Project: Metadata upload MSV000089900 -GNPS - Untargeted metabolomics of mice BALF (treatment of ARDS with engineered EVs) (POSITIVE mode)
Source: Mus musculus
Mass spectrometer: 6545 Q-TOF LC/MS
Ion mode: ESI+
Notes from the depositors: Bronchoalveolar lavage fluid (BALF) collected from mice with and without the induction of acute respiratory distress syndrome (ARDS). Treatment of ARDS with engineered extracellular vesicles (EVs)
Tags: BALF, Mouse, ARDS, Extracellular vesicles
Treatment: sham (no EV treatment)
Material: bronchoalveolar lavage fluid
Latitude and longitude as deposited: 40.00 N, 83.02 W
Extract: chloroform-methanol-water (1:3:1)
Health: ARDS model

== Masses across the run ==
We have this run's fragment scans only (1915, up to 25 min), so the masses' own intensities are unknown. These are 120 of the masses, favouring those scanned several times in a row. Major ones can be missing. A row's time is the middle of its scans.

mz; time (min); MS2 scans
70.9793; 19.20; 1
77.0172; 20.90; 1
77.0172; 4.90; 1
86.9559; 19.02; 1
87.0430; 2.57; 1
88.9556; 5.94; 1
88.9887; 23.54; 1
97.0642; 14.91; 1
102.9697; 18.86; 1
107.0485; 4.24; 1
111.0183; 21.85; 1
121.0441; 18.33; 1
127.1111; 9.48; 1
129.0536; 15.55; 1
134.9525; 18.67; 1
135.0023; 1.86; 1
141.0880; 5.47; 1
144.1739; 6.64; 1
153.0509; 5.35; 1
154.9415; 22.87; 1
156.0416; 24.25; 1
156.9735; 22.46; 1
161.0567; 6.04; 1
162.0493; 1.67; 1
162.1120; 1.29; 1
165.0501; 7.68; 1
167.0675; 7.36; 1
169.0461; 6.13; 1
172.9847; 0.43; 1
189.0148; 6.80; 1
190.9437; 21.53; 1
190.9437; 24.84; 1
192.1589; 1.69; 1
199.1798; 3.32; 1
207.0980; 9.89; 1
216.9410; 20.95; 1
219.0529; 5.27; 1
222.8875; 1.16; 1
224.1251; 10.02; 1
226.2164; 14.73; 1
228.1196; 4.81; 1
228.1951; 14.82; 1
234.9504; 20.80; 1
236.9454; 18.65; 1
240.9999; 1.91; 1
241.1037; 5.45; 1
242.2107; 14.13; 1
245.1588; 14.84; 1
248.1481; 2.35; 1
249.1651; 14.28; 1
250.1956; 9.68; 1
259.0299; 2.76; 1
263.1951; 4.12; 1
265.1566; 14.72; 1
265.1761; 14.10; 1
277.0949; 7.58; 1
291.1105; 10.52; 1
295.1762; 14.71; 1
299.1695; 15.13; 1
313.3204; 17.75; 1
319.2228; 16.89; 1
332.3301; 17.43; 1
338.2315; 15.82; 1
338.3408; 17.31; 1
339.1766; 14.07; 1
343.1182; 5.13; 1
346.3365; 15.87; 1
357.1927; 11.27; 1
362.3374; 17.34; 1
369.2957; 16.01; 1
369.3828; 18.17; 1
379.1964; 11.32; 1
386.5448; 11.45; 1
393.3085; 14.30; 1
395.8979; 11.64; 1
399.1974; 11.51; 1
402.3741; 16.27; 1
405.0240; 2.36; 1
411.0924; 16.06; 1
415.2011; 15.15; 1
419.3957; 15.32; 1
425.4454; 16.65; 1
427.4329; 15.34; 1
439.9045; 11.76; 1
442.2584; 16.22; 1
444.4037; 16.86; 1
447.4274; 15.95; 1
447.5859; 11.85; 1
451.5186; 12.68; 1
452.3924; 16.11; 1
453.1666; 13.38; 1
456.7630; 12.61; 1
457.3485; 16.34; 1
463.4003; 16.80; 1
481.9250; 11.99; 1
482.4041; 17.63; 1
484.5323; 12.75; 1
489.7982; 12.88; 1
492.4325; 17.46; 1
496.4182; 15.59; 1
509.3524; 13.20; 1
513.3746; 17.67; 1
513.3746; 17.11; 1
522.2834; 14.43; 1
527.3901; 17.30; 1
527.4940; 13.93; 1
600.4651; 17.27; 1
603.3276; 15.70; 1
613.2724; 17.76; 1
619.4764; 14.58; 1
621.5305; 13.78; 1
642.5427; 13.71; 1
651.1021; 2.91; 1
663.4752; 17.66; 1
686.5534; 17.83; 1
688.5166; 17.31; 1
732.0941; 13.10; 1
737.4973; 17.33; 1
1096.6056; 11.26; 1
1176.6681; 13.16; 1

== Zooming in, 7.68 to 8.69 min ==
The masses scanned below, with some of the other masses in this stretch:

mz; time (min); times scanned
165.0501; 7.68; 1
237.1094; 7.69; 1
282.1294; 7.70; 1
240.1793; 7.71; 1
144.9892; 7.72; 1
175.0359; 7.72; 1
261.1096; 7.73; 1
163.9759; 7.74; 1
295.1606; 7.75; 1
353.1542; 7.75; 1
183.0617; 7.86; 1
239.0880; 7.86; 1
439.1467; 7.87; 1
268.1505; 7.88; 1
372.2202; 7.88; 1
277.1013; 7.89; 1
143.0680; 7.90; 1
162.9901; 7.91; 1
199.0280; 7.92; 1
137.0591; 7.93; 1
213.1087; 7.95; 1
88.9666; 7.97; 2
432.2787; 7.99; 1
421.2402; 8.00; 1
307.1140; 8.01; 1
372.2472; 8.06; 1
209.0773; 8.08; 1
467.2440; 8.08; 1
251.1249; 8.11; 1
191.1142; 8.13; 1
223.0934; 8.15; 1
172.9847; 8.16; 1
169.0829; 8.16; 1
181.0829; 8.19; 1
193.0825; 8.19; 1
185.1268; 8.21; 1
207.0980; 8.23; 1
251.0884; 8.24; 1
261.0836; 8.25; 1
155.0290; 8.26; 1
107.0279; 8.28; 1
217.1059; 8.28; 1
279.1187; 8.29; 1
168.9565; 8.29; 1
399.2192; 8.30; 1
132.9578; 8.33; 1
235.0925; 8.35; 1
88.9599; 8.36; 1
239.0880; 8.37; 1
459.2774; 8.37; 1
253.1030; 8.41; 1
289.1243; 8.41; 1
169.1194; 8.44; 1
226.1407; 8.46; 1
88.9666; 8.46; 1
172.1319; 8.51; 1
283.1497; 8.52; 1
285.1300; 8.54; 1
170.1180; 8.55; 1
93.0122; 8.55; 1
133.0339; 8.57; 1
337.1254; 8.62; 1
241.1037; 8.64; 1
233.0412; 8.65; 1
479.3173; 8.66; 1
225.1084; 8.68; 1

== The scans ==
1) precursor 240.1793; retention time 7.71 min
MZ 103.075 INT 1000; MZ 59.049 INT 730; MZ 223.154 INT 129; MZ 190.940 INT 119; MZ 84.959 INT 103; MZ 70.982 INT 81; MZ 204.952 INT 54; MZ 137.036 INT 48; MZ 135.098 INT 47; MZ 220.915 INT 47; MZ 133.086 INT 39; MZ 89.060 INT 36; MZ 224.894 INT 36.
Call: Tetraglyme, COCCOCCOCCOCCOC; C10H22O5, [M+NH4]+. No standard was run. A better scan would help confirm this.
Possible structures for C10H22O5 [M+NH4]+ (probability):
  0.92 Tetraglyme, COCCOCCOCCOCCOC
  0.08 none of these
Assigned peaks:
  59.049 C3H7O+
  103.075 C5H11O2+ (piece *CCOCCOC)
  223.154 C10H23O5+ loss of NH3

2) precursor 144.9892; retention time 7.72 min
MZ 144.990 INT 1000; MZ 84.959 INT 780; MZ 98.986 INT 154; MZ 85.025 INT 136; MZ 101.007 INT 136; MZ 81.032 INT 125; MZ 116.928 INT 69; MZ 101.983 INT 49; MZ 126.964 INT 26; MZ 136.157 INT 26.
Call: Reads as inorganic or metal-containing ion.

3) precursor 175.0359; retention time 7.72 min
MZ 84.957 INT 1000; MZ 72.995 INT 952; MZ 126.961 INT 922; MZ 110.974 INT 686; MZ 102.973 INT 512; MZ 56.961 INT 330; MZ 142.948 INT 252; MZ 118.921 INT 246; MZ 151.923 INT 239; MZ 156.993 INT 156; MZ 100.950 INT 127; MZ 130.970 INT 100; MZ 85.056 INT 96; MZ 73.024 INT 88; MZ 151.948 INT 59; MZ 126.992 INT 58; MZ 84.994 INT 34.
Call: Reads as inorganic or metal-containing ion.

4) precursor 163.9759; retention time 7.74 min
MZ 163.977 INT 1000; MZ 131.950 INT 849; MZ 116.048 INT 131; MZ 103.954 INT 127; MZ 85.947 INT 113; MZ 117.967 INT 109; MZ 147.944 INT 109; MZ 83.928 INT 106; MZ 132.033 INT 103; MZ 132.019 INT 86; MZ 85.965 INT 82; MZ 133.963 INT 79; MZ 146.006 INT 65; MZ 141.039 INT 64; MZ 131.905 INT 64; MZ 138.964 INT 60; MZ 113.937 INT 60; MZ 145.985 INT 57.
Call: Reads as inorganic or metal-containing ion.

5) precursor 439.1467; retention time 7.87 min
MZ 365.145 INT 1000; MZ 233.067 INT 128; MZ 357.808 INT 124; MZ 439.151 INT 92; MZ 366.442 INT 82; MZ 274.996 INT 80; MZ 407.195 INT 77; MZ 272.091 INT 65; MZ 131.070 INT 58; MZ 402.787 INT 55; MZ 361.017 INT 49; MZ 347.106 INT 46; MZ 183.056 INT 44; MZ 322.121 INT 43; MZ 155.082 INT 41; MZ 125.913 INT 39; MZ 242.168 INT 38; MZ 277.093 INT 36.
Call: Best ion formula, uncertain: C21H24N2NaO7+.
Assigned peaks:
  131.070 C6H11O3+
  233.067 C13H10N2NaO+
  272.091 C15H14NO4+
  365.145 C19H22N2NaO4+ loss of C2H2O3

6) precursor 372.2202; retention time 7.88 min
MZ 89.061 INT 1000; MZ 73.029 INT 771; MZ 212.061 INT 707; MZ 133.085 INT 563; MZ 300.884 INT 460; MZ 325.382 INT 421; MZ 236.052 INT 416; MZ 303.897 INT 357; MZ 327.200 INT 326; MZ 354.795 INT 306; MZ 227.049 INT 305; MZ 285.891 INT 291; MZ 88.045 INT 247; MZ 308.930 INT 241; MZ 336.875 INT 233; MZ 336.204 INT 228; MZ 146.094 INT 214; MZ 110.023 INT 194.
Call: Best ion formula, uncertain: C15H34NO9+. A better scan would help confirm this. Much of the strong signal is not assigned to this ion.

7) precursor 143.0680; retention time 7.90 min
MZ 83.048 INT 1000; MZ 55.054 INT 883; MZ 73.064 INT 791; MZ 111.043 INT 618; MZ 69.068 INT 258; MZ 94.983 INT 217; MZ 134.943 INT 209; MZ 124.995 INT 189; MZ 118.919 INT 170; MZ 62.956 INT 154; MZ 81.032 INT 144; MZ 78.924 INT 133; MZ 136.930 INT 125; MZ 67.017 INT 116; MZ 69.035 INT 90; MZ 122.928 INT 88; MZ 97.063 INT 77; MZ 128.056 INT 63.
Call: Losses from the precursor: C2H2O3 to 69.068. No confident formula. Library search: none.

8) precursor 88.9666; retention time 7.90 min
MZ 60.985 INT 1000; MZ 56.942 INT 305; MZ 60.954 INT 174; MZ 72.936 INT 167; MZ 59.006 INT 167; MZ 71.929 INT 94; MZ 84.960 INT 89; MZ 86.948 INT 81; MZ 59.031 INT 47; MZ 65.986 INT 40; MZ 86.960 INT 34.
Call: Reads as inorganic or metal-containing ion.

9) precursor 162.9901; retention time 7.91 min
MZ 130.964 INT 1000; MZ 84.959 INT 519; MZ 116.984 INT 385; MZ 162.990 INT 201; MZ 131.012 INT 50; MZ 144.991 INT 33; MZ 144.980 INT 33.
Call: Reads as inorganic or metal-containing ion.

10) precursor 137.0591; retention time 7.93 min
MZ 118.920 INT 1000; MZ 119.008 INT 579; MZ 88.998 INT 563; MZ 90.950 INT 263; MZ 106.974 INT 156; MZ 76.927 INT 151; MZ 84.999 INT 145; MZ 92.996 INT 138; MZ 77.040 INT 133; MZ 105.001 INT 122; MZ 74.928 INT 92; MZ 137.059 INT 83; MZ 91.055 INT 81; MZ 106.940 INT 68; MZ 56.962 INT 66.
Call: Best ion formula, uncertain: C8H9O2+. Much of the strong signal is not assigned to this ion.

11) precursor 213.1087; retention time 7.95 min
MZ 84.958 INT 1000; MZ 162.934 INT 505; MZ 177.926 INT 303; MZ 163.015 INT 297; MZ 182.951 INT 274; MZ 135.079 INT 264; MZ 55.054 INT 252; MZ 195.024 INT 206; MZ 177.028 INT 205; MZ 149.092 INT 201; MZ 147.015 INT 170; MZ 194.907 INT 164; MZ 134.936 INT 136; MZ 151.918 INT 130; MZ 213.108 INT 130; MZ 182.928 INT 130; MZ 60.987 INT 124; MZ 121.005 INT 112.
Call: Losses from the precursor: CH2O2 + H2O to 149.092. No confident formula. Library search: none.

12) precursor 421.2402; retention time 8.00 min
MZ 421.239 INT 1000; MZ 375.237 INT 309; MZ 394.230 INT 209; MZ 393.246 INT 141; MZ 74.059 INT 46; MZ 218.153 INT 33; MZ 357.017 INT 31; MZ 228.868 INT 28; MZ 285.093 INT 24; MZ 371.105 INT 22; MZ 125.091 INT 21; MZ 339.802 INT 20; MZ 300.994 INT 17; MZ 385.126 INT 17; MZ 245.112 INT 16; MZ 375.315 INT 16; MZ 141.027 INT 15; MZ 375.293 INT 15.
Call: Losses from the precursor: HCN to 394.230, CO to 393.246. No confident formula. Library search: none.

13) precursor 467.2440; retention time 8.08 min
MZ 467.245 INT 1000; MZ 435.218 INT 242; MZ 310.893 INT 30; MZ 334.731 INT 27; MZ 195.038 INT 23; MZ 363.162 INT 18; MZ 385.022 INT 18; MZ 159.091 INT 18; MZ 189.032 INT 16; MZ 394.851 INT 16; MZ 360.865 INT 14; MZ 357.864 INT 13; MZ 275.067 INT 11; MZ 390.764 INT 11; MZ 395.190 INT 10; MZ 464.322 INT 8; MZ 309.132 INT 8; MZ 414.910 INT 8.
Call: Best ion formula, uncertain: C19H40NaO11+. Another ion of the same compound would help confirm this.
Assigned peaks:
  435.218 C18H36NaO10+ loss of CH4O
  467.245 C19H40NaO11+ precursor

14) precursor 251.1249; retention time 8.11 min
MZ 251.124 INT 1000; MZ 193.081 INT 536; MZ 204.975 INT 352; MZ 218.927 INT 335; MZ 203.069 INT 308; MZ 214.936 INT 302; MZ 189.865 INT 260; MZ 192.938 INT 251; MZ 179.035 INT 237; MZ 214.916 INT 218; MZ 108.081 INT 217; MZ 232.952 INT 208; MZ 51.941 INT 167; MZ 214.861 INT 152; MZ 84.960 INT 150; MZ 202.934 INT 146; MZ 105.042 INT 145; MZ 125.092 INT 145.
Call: Best ion formula, uncertain: C12H20NaO4+. A better scan would help confirm this. Much of the strong signal is not assigned to this ion.

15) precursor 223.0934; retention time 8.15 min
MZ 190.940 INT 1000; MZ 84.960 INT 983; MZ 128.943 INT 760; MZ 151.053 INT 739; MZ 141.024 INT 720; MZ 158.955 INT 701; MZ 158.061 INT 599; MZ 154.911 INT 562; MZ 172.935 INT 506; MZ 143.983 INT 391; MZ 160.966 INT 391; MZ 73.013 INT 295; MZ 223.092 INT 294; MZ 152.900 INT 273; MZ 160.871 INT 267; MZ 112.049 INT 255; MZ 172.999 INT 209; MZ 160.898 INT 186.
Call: No confident formula. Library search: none.

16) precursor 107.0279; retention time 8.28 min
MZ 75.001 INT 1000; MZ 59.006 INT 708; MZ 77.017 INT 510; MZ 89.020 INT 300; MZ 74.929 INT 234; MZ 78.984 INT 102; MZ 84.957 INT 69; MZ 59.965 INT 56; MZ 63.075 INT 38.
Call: Losses from the precursor: CH2O to 77.017, CH4O to 75.001. No confident formula. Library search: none.

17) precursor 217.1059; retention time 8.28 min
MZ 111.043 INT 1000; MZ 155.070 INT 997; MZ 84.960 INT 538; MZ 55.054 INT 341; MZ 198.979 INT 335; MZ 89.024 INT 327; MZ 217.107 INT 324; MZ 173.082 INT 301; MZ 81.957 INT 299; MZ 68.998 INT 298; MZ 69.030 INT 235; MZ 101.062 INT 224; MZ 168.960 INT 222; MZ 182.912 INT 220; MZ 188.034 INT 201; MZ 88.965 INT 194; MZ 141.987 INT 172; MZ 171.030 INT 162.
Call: Best ion formula, uncertain: C10H17O5+. Much of the strong signal is not assigned to this ion.

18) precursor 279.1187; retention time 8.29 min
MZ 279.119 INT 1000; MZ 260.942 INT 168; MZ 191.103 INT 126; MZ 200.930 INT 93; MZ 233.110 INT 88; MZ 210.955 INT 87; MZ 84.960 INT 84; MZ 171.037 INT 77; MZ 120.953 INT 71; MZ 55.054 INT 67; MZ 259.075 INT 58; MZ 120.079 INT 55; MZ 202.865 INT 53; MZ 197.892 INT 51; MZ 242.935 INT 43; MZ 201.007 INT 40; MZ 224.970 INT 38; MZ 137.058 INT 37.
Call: No confident formula. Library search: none.

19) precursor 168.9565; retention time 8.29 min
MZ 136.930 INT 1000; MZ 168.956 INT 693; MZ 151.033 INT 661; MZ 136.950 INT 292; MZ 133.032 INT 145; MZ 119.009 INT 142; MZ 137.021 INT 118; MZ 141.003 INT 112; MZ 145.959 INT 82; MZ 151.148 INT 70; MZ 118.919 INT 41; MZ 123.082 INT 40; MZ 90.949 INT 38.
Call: Reads as inorganic or metal-containing ion. A better scan would help confirm this.

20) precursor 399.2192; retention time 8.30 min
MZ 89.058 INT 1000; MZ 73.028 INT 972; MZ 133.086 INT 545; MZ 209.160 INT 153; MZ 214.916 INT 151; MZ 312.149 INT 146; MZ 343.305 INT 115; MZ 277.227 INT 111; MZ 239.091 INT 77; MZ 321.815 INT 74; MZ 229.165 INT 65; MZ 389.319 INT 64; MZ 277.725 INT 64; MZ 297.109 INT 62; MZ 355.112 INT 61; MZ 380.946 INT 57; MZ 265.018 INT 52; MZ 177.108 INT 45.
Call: C17H35O10+; most likely C17H34O10 as [M+H]+. No structure assigned. A better scan would help confirm this.
Possible structures for C17H34O10 [M+H]+ (probability):
  0.12 O=COCCOCCOCCOCCOCCOCCOCCOCCO (in silico)
  0.11 O=C(O)CCOCCOCCOCCOCCOCCOCCOCCO
  0.77 none of these
Assigned peaks:
  73.028 C3H5O2+
  89.058 C4H9O2+
  133.086 C6H13O3+

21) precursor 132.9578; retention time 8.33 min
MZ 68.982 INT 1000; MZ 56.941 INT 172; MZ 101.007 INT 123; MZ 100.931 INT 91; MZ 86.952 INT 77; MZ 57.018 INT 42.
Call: Reads as inorganic or metal-containing ion.

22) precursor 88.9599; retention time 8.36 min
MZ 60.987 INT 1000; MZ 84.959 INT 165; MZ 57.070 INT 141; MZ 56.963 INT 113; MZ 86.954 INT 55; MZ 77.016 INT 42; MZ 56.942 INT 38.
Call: Reads as inorganic or metal-containing ion.

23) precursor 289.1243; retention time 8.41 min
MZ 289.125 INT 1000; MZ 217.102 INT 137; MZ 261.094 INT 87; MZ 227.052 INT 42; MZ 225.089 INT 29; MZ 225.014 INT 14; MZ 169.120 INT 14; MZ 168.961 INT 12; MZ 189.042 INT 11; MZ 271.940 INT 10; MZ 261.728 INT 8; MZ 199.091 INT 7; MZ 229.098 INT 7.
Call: Best ion formula, uncertain: C11H22NaO7+.

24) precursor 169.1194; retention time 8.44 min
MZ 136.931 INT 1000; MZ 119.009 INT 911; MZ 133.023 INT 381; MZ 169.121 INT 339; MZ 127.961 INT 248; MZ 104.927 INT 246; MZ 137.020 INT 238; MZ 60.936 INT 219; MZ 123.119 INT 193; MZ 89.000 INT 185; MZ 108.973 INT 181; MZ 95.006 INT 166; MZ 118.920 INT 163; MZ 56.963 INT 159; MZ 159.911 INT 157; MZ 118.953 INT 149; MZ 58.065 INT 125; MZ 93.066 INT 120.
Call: No confident formula. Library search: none.

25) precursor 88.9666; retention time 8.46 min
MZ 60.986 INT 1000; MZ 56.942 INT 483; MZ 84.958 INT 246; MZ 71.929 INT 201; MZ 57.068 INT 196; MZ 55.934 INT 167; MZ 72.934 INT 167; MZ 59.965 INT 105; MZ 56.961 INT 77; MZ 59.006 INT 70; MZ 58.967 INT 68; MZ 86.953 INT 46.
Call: Reads as inorganic or metal-containing ion.

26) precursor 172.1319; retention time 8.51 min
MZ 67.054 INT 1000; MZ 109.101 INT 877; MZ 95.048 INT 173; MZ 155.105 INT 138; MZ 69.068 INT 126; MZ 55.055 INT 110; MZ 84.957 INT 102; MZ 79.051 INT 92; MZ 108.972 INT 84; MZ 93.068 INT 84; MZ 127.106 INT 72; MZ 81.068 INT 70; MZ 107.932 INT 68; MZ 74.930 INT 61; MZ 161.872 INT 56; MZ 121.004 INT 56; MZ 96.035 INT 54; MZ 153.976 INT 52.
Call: The ion is C9H18NO2+. A better scan would help confirm this.
Assigned peaks:
  55.055 C4H7+
  67.054 C5H7+
  109.101 C8H13+ loss of CH5NO2
  155.105 C9H15O2+ loss of NH3

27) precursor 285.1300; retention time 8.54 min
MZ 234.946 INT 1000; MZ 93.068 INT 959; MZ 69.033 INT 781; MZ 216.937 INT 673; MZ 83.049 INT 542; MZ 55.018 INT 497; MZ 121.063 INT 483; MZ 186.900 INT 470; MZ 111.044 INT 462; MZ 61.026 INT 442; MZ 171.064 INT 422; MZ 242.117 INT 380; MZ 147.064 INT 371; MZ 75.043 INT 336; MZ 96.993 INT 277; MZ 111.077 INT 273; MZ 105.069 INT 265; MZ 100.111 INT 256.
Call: Best ion formula, uncertain: C12H22NaO6+.

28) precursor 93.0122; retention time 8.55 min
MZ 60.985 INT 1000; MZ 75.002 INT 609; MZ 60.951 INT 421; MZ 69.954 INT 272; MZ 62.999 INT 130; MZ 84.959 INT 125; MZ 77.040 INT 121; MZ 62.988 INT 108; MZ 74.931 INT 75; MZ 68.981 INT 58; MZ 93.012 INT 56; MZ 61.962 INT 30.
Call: Reads as inorganic or metal-containing ion. A better scan would help confirm this.

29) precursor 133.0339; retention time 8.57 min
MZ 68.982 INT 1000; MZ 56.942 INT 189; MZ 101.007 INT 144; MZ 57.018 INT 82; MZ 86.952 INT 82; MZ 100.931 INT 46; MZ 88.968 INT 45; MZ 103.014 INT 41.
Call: Likely magnesium adduct ion: MgC3H9O4+.

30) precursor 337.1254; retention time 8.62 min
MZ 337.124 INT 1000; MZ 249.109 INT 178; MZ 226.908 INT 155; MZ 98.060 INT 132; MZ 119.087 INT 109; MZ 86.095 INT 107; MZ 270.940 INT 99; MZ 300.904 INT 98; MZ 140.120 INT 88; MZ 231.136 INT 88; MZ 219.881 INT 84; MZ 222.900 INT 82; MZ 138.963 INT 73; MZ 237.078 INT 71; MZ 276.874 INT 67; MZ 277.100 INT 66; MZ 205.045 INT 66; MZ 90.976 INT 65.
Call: No confident formula. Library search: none.

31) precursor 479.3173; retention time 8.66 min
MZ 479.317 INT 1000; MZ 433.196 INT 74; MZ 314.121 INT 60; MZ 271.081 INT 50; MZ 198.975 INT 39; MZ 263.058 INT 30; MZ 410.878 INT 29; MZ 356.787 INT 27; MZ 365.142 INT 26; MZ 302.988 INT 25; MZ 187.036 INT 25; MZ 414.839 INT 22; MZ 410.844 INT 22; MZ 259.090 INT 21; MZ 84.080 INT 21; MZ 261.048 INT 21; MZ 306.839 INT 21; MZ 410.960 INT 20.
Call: No confident formula. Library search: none.

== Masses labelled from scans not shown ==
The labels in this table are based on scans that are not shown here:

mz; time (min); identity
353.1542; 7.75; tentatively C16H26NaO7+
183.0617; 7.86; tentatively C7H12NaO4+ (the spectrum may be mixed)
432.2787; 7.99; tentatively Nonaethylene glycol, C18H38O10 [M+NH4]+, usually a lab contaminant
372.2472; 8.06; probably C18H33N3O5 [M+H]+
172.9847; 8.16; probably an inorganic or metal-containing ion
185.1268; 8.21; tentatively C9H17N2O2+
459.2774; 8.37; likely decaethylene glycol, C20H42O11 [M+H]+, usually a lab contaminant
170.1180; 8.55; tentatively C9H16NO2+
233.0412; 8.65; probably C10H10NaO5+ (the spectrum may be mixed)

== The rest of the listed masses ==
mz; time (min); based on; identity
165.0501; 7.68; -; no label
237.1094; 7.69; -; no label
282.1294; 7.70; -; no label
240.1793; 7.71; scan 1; likely Tetraglyme, C10H22O5 [M+NH4]+, usually a lab contaminant
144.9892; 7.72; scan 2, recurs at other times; probably an inorganic or metal-containing ion (perhaps background, or a peak's tail)
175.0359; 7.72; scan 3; probably an inorganic or metal-containing ion
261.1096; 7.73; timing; probably [M+K]+ of the molecule that gives 240.1793 (likely Tetraglyme), usually a lab contaminant
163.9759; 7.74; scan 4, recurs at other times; probably an inorganic or metal-containing ion (perhaps background, or a peak's tail)
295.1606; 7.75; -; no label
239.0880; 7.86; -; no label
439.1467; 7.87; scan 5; tentatively C21H24N2NaO7+
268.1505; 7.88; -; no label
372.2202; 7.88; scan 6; tentatively C15H34NO9+ (the spectrum may be mixed)
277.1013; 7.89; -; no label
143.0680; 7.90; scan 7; no label
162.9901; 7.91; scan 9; probably an inorganic or metal-containing ion
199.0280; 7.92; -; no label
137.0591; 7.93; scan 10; tentatively C8H9O2+ (the spectrum may be mixed)
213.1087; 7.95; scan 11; no label
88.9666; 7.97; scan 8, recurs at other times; probably an inorganic or metal-containing ion (perhaps background, or a peak's tail)
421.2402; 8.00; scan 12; no label
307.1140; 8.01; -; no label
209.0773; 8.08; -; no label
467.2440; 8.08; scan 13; tentatively C19H40NaO11+
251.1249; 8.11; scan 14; tentatively C12H20NaO4+ (the spectrum may be mixed)
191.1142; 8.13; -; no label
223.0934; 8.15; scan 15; no label
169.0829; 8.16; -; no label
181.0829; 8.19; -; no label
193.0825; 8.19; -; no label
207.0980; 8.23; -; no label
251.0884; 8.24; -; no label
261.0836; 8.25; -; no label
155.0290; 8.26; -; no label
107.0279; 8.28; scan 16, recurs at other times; no label (perhaps background, or a peak's tail)
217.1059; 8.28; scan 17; tentatively C10H17O5+ (the spectrum may be mixed)
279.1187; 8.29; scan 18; no label
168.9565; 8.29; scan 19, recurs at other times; probably an inorganic or metal-containing ion (perhaps background, or a peak's tail)
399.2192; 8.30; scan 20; probably C17H34O10 [M+H]+
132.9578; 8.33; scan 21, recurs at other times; probably an inorganic or metal-containing ion (perhaps background, or a peak's tail)
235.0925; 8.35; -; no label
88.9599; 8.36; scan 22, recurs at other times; probably an inorganic or metal-containing ion (perhaps background, or a peak's tail)
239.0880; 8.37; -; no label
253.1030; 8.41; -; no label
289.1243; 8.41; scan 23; tentatively C11H22NaO7+
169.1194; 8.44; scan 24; no label
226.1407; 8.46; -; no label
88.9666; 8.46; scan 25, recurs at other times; probably an inorganic or metal-containing ion (perhaps background, or a peak's tail)
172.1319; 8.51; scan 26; probably C9H18NO2+
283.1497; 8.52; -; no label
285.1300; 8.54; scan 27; tentatively C12H22NaO6+
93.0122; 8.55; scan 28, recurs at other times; probably an inorganic or metal-containing ion (perhaps background, or a peak's tail)
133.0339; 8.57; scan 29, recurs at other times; probably a magnesium adduct ion (perhaps background, or a peak's tail)
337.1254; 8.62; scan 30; no label
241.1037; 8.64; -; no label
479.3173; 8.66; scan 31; no label
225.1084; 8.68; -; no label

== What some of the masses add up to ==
- At 7.71 min, 2 masses probably come from one molecule, likely Tetraglyme (C10H22O5), usually a lab contaminant: 240.1793 [M+NH4]+ and 261.1096 [M+K]+.